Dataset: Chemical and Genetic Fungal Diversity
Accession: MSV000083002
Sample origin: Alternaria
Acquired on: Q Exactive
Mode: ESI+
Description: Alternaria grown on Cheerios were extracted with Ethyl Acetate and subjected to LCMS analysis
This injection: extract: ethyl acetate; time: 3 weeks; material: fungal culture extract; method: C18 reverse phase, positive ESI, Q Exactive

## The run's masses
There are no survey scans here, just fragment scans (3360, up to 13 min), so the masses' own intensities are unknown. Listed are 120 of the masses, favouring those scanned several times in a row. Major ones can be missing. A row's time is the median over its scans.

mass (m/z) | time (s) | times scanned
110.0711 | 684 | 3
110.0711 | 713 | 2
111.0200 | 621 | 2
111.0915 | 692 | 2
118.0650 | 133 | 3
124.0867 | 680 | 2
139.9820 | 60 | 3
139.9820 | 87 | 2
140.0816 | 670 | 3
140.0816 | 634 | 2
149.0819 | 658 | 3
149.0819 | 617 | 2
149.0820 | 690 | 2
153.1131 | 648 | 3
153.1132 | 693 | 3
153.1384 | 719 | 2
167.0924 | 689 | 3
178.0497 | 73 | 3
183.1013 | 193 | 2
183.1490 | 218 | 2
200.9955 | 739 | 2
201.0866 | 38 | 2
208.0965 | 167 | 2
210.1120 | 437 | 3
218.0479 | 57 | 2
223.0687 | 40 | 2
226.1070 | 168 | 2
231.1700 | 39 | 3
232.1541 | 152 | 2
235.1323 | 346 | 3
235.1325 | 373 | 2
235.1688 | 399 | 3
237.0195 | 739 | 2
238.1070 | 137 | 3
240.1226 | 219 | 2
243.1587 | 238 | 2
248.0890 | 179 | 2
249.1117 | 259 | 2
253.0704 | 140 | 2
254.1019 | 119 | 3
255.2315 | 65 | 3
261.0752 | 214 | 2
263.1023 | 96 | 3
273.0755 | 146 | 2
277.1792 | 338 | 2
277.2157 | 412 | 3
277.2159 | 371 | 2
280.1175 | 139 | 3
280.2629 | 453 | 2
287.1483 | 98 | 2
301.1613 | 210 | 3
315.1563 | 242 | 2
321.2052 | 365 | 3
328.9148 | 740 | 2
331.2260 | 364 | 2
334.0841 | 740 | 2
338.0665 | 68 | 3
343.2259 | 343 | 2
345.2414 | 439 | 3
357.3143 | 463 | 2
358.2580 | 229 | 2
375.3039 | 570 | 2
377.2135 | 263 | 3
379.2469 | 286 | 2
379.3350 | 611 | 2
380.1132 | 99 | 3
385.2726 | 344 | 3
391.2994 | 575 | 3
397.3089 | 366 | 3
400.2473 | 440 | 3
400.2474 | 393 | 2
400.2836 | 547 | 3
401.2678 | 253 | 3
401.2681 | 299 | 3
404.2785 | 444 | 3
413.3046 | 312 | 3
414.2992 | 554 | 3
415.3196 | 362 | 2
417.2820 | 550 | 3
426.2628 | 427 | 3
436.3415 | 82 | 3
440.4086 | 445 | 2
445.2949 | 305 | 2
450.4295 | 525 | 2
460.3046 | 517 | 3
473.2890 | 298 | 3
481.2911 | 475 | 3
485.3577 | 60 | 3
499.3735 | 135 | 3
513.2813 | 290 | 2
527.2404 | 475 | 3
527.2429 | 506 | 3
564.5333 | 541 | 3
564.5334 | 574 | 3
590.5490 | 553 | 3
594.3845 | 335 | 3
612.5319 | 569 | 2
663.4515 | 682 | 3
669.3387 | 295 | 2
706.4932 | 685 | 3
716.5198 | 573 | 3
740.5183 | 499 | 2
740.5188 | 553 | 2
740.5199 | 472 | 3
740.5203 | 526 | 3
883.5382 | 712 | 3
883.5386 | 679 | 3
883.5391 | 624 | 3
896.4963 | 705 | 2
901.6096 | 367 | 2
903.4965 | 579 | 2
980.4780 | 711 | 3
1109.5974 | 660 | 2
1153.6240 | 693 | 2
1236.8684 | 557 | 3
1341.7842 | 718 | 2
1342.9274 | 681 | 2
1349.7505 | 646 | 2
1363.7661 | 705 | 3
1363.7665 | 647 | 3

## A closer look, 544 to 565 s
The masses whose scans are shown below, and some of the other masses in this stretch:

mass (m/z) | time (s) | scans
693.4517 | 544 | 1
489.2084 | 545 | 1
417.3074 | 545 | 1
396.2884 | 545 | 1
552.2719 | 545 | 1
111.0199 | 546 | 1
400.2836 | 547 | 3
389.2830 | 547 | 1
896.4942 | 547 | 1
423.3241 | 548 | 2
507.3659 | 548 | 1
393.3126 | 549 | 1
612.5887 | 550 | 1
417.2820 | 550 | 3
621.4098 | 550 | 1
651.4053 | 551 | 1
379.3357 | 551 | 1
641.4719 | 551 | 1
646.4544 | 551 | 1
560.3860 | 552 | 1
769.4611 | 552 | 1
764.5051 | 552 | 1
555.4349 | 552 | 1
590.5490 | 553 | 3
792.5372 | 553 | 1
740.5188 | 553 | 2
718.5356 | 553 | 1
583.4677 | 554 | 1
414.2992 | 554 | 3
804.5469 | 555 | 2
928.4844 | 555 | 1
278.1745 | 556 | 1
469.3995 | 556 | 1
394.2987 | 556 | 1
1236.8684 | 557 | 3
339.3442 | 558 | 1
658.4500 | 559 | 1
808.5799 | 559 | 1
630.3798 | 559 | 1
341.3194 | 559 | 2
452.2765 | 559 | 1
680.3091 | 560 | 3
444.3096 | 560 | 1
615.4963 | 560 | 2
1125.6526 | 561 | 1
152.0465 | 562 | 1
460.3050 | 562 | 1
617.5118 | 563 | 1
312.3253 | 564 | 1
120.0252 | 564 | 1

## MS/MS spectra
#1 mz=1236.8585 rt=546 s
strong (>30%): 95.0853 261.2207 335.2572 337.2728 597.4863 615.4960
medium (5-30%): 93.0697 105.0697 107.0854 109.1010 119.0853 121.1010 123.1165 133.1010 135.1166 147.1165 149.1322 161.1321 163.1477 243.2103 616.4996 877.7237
Small ions: 163.1477 C12H19+, 161.1321 C12H17+, 149.1322 C11H17+, 147.1165 C11H15+, 135.1166 C10H15+, 133.1010 C10H13+, 123.1165 C9H15+, 121.1010 C9H13+, 119.0853 C9H11+, 109.1010 C8H13+, 107.0854 C8H11+, 105.0697 C8H9+, 95.0853 C7H11+, 93.0697 C7H9+.

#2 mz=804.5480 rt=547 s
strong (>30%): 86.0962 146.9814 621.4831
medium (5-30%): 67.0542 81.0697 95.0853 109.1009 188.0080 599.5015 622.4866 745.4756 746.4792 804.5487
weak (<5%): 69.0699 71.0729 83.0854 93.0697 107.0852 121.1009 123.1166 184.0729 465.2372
Tentatively the lipid PC 36:4 (C44H80NO8P, [M+Na]+).
Fragment ions:
- 804.5487: C44H80NNaO8P+ (precursor)
- 745.4756: C41H71NaO8P+ (C3H9N lost)
- 188.0080: C4H8NNaO4P+
- 146.9814: C2H5NaO4P+
- 109.1009: C8H13+
- 95.0853: C7H11+
- 93.0697: C7H9+
- 86.0962: C5H12N+
- 81.0697: C6H9+
- 69.0699: C5H9+
- 67.0542: C5H7+

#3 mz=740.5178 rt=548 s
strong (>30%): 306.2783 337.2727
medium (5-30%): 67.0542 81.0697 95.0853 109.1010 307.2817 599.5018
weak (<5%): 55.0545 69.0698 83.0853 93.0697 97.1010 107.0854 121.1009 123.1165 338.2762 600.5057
Ion C41H75NO8P+, likely [M+H]+ of C41H74NO8P; structure open.
Fragment ions:
- 599.5018: C39H67O4+
- 337.2727: C21H37O3+
- 306.2783: C20H36NO+
- 109.1010: C8H13+
- 95.0853: C7H11+
- 83.0853: C6H11+
- 81.0697: C6H9+
- 69.0698: C5H9+
- 67.0542: C5H7+

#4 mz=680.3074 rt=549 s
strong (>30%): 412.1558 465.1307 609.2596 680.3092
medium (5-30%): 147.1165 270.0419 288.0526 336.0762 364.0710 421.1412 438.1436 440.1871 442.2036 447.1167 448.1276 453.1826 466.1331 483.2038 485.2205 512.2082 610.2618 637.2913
Small ions: 147.1165 C11H15+.

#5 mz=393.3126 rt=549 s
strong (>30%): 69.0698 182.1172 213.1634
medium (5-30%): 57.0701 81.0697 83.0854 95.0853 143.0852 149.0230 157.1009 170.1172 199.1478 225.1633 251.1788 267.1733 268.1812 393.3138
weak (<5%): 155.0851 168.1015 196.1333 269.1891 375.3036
Ion formula probably C28H41O+. A better scan would help confirm this.
Fragment ions:
- 393.3138: C28H41O+ (precursor)
- 375.3036: C28H39+ (H2O lost)
- 269.1891: C19H25O+
- 267.1733: C19H23O+
- 251.1788: C19H23+
- 225.1633: C17H21+
- 213.1634: C16H21+
- 199.1478: C15H19+
- 157.1009: C12H13+
- 155.0851: C12H11+
- 143.0852: C11H11+
- 95.0853: C7H11+
- 83.0854: C6H11+
- 81.0697: C6H9+
- 69.0698: C5H9+
- 57.0701: C4H9+

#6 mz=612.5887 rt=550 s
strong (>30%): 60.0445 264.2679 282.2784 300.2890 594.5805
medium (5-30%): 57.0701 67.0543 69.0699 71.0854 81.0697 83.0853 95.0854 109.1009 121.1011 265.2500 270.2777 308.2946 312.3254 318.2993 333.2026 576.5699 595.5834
Tentatively the lipid Cer 38:0;O3 (C38H77NO4, [M+H]+).
Fragment ions:
- 594.5805: C38H76NO3+ (H2O lost)
- 576.5699: C38H74NO2+ (2 H2O lost)
- 318.2993: C18H40NO3+
- 312.3254: C20H42NO+
- 308.2946: C20H38NO+
- 300.2890: C18H38NO2+
- 282.2784: C18H36NO+
- 270.2777: C17H36NO+
- 264.2679: C18H34N+
- 121.1011: C9H13+
- 109.1009: C8H13+
- 95.0854: C7H11+
- 83.0853: C6H11+
- 81.0697: C6H9+
- 71.0854: C5H11+
- 69.0699: C5H9+
- 67.0543: C5H7+
- 60.0445: C2H6NO+
- 57.0701: C4H9+

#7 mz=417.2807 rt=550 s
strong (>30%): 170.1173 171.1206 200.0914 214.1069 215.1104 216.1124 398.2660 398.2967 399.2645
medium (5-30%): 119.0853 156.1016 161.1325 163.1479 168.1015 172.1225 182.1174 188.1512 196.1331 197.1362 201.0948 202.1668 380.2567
Ion formula probably C25H38NO4+. What was isolated is the M+1 isotope of that ion.

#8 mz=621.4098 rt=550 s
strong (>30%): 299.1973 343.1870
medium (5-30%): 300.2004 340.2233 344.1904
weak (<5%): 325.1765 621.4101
Ion formula probably C37H58NaO6+. Another ion of the same compound would help confirm this.
Fragment ions:
- 621.4101: C37H58NaO6+ (precursor)
- 343.1870: C19H28NaO4+
- 299.1973: C18H28NaO2+

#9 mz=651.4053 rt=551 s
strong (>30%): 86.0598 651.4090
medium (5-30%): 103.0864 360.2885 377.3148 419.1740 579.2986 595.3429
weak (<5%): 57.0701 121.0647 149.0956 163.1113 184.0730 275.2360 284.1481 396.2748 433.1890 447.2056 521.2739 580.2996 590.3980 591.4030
Precursor loses C4H8 to 595.3429. Small ions: 163.1113 C11H15O+, 149.0956 C10H13O+, 121.0647 C8H9O+, 103.0864 C4H11N2O+, 86.0598 C4H8NO+, 57.0701 C4H9+.

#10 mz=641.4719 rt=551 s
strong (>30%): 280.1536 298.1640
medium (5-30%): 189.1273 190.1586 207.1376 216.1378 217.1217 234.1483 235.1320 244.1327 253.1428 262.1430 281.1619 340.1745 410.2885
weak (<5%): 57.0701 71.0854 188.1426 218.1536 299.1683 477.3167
Ion formula probably C35H65N2O8+.
Fragment ions:
- 477.3167: C23H45N2O8+
- 410.2885: C23H40NO5+
- 340.1745: C17H26NO6+
- 298.1640: C15H24NO5+
- 280.1536: C15H22NO4+
- 262.1430: C15H20NO3+
- 253.1428: C14H21O4+
- 244.1327: C15H18NO2+
- 235.1320: C14H19O3+
- 234.1483: C14H20NO2+
- 217.1217: C14H17O2+
- 216.1378: C14H18NO+
- 207.1376: C13H19O2+
- 190.1586: C13H20N+
- 189.1273: C13H17O+
- 71.0854: C5H11+

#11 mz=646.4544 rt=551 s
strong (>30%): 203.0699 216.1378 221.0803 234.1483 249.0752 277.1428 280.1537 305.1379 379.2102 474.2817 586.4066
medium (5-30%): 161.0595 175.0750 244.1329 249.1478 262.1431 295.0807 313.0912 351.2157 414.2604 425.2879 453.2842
No annotation.

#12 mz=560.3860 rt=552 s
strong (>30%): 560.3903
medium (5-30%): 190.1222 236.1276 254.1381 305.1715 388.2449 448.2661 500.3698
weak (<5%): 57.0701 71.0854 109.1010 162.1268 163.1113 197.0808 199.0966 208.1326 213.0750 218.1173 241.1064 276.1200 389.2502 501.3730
Small ions: 163.1113 C11H15O+, 162.1268 C11H16N+, 109.1010 C8H13+, 71.0854 C5H11+, 57.0701 C4H9+.

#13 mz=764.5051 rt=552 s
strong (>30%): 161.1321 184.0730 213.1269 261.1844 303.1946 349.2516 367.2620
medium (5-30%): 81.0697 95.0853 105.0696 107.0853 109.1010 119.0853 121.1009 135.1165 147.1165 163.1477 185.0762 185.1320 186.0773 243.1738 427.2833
Small ions: 163.1477 C12H19+, 161.1321 C12H17+, 147.1165 C11H15+, 135.1165 C10H15+, 121.1009 C9H13+, 119.0853 C9H11+, 109.1010 C8H13+, 107.0853 C8H11+, 105.0696 C8H9+, 95.0853 C7H11+, 81.0697 C6H9+.

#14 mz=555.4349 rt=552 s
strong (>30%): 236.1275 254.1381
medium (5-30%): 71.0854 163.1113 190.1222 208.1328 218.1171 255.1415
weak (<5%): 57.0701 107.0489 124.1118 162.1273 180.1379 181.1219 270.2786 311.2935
Ion formula probably C31H59N2O6+.
Fragment ions:
- 254.1381: C13H20NO4+
- 236.1275: C13H18NO3+
- 218.1171: C13H16NO2+
- 208.1328: C12H18NO2+
- 190.1222: C12H16NO+
- 163.1113: C11H15O+
- 162.1273: C11H16N+
- 71.0854: C5H11+
- 57.0701: C4H9+

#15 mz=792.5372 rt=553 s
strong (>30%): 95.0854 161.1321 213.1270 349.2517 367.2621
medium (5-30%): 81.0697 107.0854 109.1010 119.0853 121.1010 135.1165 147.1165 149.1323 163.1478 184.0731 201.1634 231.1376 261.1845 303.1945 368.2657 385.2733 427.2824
Small ions: 163.1478 C12H19+, 161.1321 C12H17+, 149.1323 C11H17+, 147.1165 C11H15+, 135.1165 C10H15+, 121.1010 C9H13+, 119.0853 C9H11+, 109.1010 C8H13+, 107.0854 C8H11+, 95.0854 C7H11+, 81.0697 C6H9+.

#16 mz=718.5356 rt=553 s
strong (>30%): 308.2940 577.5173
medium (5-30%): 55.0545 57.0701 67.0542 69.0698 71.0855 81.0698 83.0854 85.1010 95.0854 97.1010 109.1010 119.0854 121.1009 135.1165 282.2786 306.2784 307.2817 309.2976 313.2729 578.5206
Fragments are those of a phosphatidylethanolamine. Mass fits PE 34:1, C39H76NO8P, as [M+H]+.
Fragment ions:
- 577.5173: C37H69O4+
- 313.2729: C19H37O3+
- 308.2940: C20H38NO+
- 306.2784: C20H36NO+
- 282.2786: C18H36NO+
- 135.1165: C10H15+
- 121.1009: C9H13+
- 119.0854: C9H11+
- 109.1010: C8H13+
- 97.1010: C7H13+
- 95.0854: C7H11+
- 85.1010: C6H13+
- 83.0854: C6H11+
- 81.0698: C6H9+
- 71.0855: C5H11+
- 69.0698: C5H9+
- 67.0542: C5H7+
- 57.0701: C4H9+
- 55.0545: C4H7+

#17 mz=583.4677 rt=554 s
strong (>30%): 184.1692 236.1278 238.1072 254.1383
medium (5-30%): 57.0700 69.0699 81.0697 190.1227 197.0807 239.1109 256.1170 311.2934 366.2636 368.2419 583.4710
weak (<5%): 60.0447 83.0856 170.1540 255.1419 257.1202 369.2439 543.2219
Small ions: 81.0697 C6H9+, 69.0699 C5H9+, 57.0700 C4H9+. Tentative formulas, best first: C33H63N2O6+ 0.44.

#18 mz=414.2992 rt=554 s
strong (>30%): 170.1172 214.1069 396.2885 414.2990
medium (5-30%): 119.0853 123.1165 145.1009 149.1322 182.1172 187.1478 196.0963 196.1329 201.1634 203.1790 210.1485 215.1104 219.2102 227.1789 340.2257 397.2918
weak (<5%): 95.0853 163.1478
Ion C26H40NO3+, likely [M+H]+ of C26H39NO3; structure open.
Structure candidates for C26H39NO3 [M+H]+, most likely first:
- CC=C(C)C1C=CC2CC(C)CC(C)C2C1C(O)=C1C(=O)C(C(C)CC)N(C)C1=O 28%
- Trichobotrysin E, CC=C(C)C1C(C)=CC2CCCC(C)C2C1C(O)=C1C(=O)C(C(C)CC)N(C)C1=O 17%
- none of these 55%
Fragment ions:
- 414.2990: C26H40NO3+ (precursor)
- 396.2885: C26H38NO2+ (H2O lost)
- 340.2257: C22H30NO2+ (C4H10O lost)
- 227.1789: C17H23+
- 219.2102: C16H27+
- 210.1485: C12H20NO2+
- 203.1790: C15H23+
- 201.1634: C15H21+
- 196.1329: C11H18NO2+
- 196.0963: C10H14NO3+
- 187.1478: C14H19+
- 182.1172: C10H16NO2+
- 170.1172: C9H16NO2+
- 163.1478: C12H19+
- 149.1322: C11H17+
- 145.1009: C11H13+
- 123.1165: C9H15+
- 119.0853: C9H11+
- 95.0853: C7H11+

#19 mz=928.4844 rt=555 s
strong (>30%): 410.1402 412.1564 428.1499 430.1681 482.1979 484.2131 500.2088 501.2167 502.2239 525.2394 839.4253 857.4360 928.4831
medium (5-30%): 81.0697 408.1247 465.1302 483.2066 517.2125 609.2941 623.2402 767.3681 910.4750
Precursor loses H2O to 910.4750. Small ions: 81.0697 C6H9+.

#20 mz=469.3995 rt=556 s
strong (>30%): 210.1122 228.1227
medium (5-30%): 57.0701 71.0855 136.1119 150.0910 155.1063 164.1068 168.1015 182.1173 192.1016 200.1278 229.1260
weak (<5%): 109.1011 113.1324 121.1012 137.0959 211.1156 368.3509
Tentative formulas, best first: C27H53N2O4+ 0.76. Top candidate: [M+H]+ of C27H52N2O4. Assuming C27H53N2O4+: assigned ions: 228.1227 C11H18NO4+, 210.1122 C11H16NO3+, 200.1278 C10H18NO3+, 192.1016 C11H14NO2+, 182.1173 C10H16NO2+, 168.1015 C9H14NO2+, 164.1068 C10H14NO+, 155.1063 C9H15O2+, 150.0910 C9H12NO+, 136.1119 C9H14N+, 109.1011 C8H13+, 71.0855 C5H11+, 57.0701 C4H9+.

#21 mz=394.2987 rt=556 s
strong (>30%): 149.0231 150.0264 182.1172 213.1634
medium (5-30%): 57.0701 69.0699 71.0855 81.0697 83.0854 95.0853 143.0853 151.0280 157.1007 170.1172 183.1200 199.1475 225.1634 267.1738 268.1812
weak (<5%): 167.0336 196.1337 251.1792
Small ions: 170.1172 C9H16NO2+, 157.1007 C12H13+, 143.0853 C11H11+, 95.0853 C7H11+, 83.0854 C6H11+, 81.0697 C6H9+, 71.0855 C5H11+, 69.0699 C5H9+, 57.0701 C4H9+.

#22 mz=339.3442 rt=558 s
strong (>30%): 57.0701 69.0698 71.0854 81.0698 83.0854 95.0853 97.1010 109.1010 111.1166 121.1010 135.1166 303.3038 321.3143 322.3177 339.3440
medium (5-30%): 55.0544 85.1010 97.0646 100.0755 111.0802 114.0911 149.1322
Ion C22H44NO+, likely [M+H]+ of C22H43NO; structure open. What was isolated is the M+1 isotope of that ion.

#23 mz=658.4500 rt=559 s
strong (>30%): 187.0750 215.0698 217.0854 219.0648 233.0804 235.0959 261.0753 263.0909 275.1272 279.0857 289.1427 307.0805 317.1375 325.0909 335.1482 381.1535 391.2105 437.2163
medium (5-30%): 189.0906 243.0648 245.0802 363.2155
Ion formula probably C35H64NO10+.
Fragment ions:
- 335.1482: C18H23O6+
- 325.0909: C15H17O8+
- 317.1375: C18H21O5+
- 307.0805: C15H15O7+
- 289.1427: C17H21O4+
- 279.0857: C14H15O6+
- 275.1272: C16H19O4+
- 263.0909: C14H15O5+
- 261.0753: C14H13O5+
- 245.0802: C14H13O4+
- 243.0648: C14H11O4+
- 235.0959: C13H15O4+
- 233.0804: C13H13O4+
- 219.0648: C12H11O4+
- 217.0854: C13H13O3+
- 215.0698: C13H11O3+
- 189.0906: C12H13O2+
- 187.0750: C12H11O2+

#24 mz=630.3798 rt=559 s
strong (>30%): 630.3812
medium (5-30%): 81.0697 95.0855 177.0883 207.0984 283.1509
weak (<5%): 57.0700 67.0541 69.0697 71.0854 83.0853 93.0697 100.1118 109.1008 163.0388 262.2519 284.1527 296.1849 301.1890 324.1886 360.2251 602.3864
Ion C31H53N5NaO7+, likely [M+Na]+ of C31H53N5O7; structure open. Another ion of the same compound would help confirm this.
Fragment ions:
- 630.3812: C31H53N5NaO7+ (precursor)
- 602.3864: C30H53N5NaO6+ (CO lost)
- 360.2251: C18H31N3NaO3+
- 324.1886: C14H27N3NaO4+
- 283.1509: C13H24NaO5+
- 262.2519: C18H32N+
- 207.0984: C10H16NaO3+
- 177.0883: C9H14NaO2+
- 163.0388: C9H7O3+
- 109.1008: C8H13+
- 100.1118: C6H14N+
- 95.0855: C7H11+
- 93.0697: C7H9+
- 83.0853: C6H11+
- 81.0697: C6H9+
- 71.0854: C5H11+
- 69.0697: C5H9+
- 67.0541: C5H7+
- 57.0700: C4H9+

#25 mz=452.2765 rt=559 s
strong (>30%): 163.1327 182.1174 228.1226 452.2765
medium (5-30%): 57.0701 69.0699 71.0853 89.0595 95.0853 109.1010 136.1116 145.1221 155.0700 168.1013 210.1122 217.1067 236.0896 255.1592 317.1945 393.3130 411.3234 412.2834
Tentatively Antibiotic PF 1052, CCC(C)C1C(=O)C(=C(O)C2C3C(C)CC(C)CC3C=CC2C2(C)OC2C)C(=O)N1C or a related isomer (C26H39NO4, [M+Na]+). A better scan would help confirm this.
Structure candidates for C26H39NO4 [M+Na]+, most likely first:
- Antibiotic PF 1052, CCC(C)C1C(=O)C(=C(O)C2C3C(C)CC(C)CC3C=CC2C2(C)OC2C)C(=O)N1C 36%
- CC1=CC2CC(C)CC(C)C2C(C(=O)C2=C(O)C(C(C)C)N(C)C2=O)C1C1(C)OC1C 4%
- C=C(C(C)O)C1C=CC2CC(C)CC(C)C2C1C(O)=C1C(=O)C(C(C)CC)N(C)C1=O 3%
- none of these 57%
Fragment ions:
- 452.2765: C26H39NNaO4+ (precursor)
- 412.2834: C26H38NO3+ (HNaO lost)
- 317.1945: C17H28NNaO3+•
- 255.1592: C14H23O4+
- 236.0896: C10H15NNaO4+
- 228.1226: C11H18NO4+
- 217.1067: C11H16NNaO2+•
- 210.1122: C11H16NO3+
- 182.1174: C10H16NO2+
- 168.1013: C9H14NO2+
- 163.1327: C8H19O3+
- 155.0700: C8H11O3+
- 145.1221: C8H17O2+
- 136.1116: C9H14N+
- 109.1010: C8H13+
- 95.0853: C7H11+
- 71.0853: C5H11+
- 69.0699: C5H9+
- 57.0701: C4H9+

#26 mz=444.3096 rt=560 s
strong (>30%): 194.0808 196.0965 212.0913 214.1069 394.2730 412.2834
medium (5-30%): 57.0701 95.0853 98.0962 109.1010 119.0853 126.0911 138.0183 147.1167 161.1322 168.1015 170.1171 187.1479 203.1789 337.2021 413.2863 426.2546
Ion C27H42NO4+, likely [M+H]+ of C27H41NO4; structure open.
Fragment ions:
- 412.2834: C26H38NO3+ (CH4O lost)
- 394.2730: C26H36NO2+
- 214.1069: C10H16NO4+
- 212.0913: C10H14NO4+
- 203.1789: C15H23+
- 196.0965: C10H14NO3+
- 194.0808: C10H12NO3+
- 187.1479: C14H19+
- 170.1171: C9H16NO2+
- 168.1015: C9H14NO2+
- 161.1322: C12H17+
- 147.1167: C11H15+
- 138.0183: C6H4NO3+
- 126.0911: C7H12NO+
- 119.0853: C9H11+
- 109.1010: C8H13+
- 98.0962: C6H12N+
- 95.0853: C7H11+
- 57.0701: C4H9+

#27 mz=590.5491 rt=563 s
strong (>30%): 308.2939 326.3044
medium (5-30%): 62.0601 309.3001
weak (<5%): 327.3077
Ion C38H72NO3+, likely [M+H]+ of C38H71NO3; structure open. Class: Fatty Acyls.
Structure candidates for C38H71NO3 [M+H]+, most likely first:
- 2-[(9Z)-octadecenoylamino]ethyl (9Z)-octadecenoate, CCCCCCCCC=CCCCCCCCC(=O)NCCOC(=O)CCCCCCCC=CCCCCCCCC 57%
- none of these 43%
Fragment ions:
- 326.3044: C20H40NO2+
- 308.2939: C20H38NO+
- 62.0601: C2H8NO+

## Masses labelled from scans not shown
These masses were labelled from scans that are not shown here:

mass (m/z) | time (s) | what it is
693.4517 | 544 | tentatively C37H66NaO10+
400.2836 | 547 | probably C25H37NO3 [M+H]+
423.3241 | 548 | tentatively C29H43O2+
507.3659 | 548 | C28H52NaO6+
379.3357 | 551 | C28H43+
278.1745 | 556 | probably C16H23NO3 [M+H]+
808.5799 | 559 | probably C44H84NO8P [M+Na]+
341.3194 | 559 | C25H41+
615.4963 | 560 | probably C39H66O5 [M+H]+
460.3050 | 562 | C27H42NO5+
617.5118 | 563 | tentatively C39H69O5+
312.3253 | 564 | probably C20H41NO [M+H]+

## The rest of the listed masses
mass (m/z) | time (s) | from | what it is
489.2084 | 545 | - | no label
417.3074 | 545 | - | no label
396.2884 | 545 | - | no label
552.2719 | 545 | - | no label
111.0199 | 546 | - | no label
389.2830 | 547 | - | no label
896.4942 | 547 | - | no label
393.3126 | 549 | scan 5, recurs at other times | tentatively C28H41O+ (perhaps background, or a peak's tail)
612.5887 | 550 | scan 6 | tentatively Cer 38:0;O3, C38H77NO4 [M+H]+
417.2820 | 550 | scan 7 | perhaps an isotope peak of C25H38NO4+
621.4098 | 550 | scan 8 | tentatively C37H58NaO6+
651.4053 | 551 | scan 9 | no label
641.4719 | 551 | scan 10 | tentatively C35H65N2O8+
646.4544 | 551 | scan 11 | no label
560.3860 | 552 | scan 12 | no label
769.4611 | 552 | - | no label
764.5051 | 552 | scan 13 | no label
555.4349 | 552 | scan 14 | tentatively C31H59N2O6+
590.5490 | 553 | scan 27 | probably C38H71NO3 [M+H]+
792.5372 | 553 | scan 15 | no label
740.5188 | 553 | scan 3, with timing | probably C41H74NO8P [M+H]+, though it may just be [M+Na]+ of the molecule that gives 718.5356 (PE 34:1)
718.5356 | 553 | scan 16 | PE 34:1, C39H76NO8P [M+H]+
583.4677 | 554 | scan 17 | no label
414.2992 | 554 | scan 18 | probably C26H39NO3 [M+H]+
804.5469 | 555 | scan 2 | tentatively PC 36:4, C44H80NO8P [M+Na]+
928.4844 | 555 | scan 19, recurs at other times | no label (perhaps background, or a peak's tail)
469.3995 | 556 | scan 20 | no label
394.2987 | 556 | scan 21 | no label
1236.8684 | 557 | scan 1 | no label
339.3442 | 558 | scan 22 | perhaps an isotope peak of C22H44NO+
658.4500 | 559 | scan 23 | tentatively C35H64NO10+
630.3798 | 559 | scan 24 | probably C31H53N5O7 [M+Na]+
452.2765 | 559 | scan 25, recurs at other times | tentatively Antibiotic PF 1052 or an isomer, C26H39NO4 [M+Na]+ (perhaps background, or a peak's tail)
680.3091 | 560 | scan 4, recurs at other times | no label (perhaps background, or a peak's tail)
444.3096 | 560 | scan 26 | probably C27H41NO4 [M+H]+
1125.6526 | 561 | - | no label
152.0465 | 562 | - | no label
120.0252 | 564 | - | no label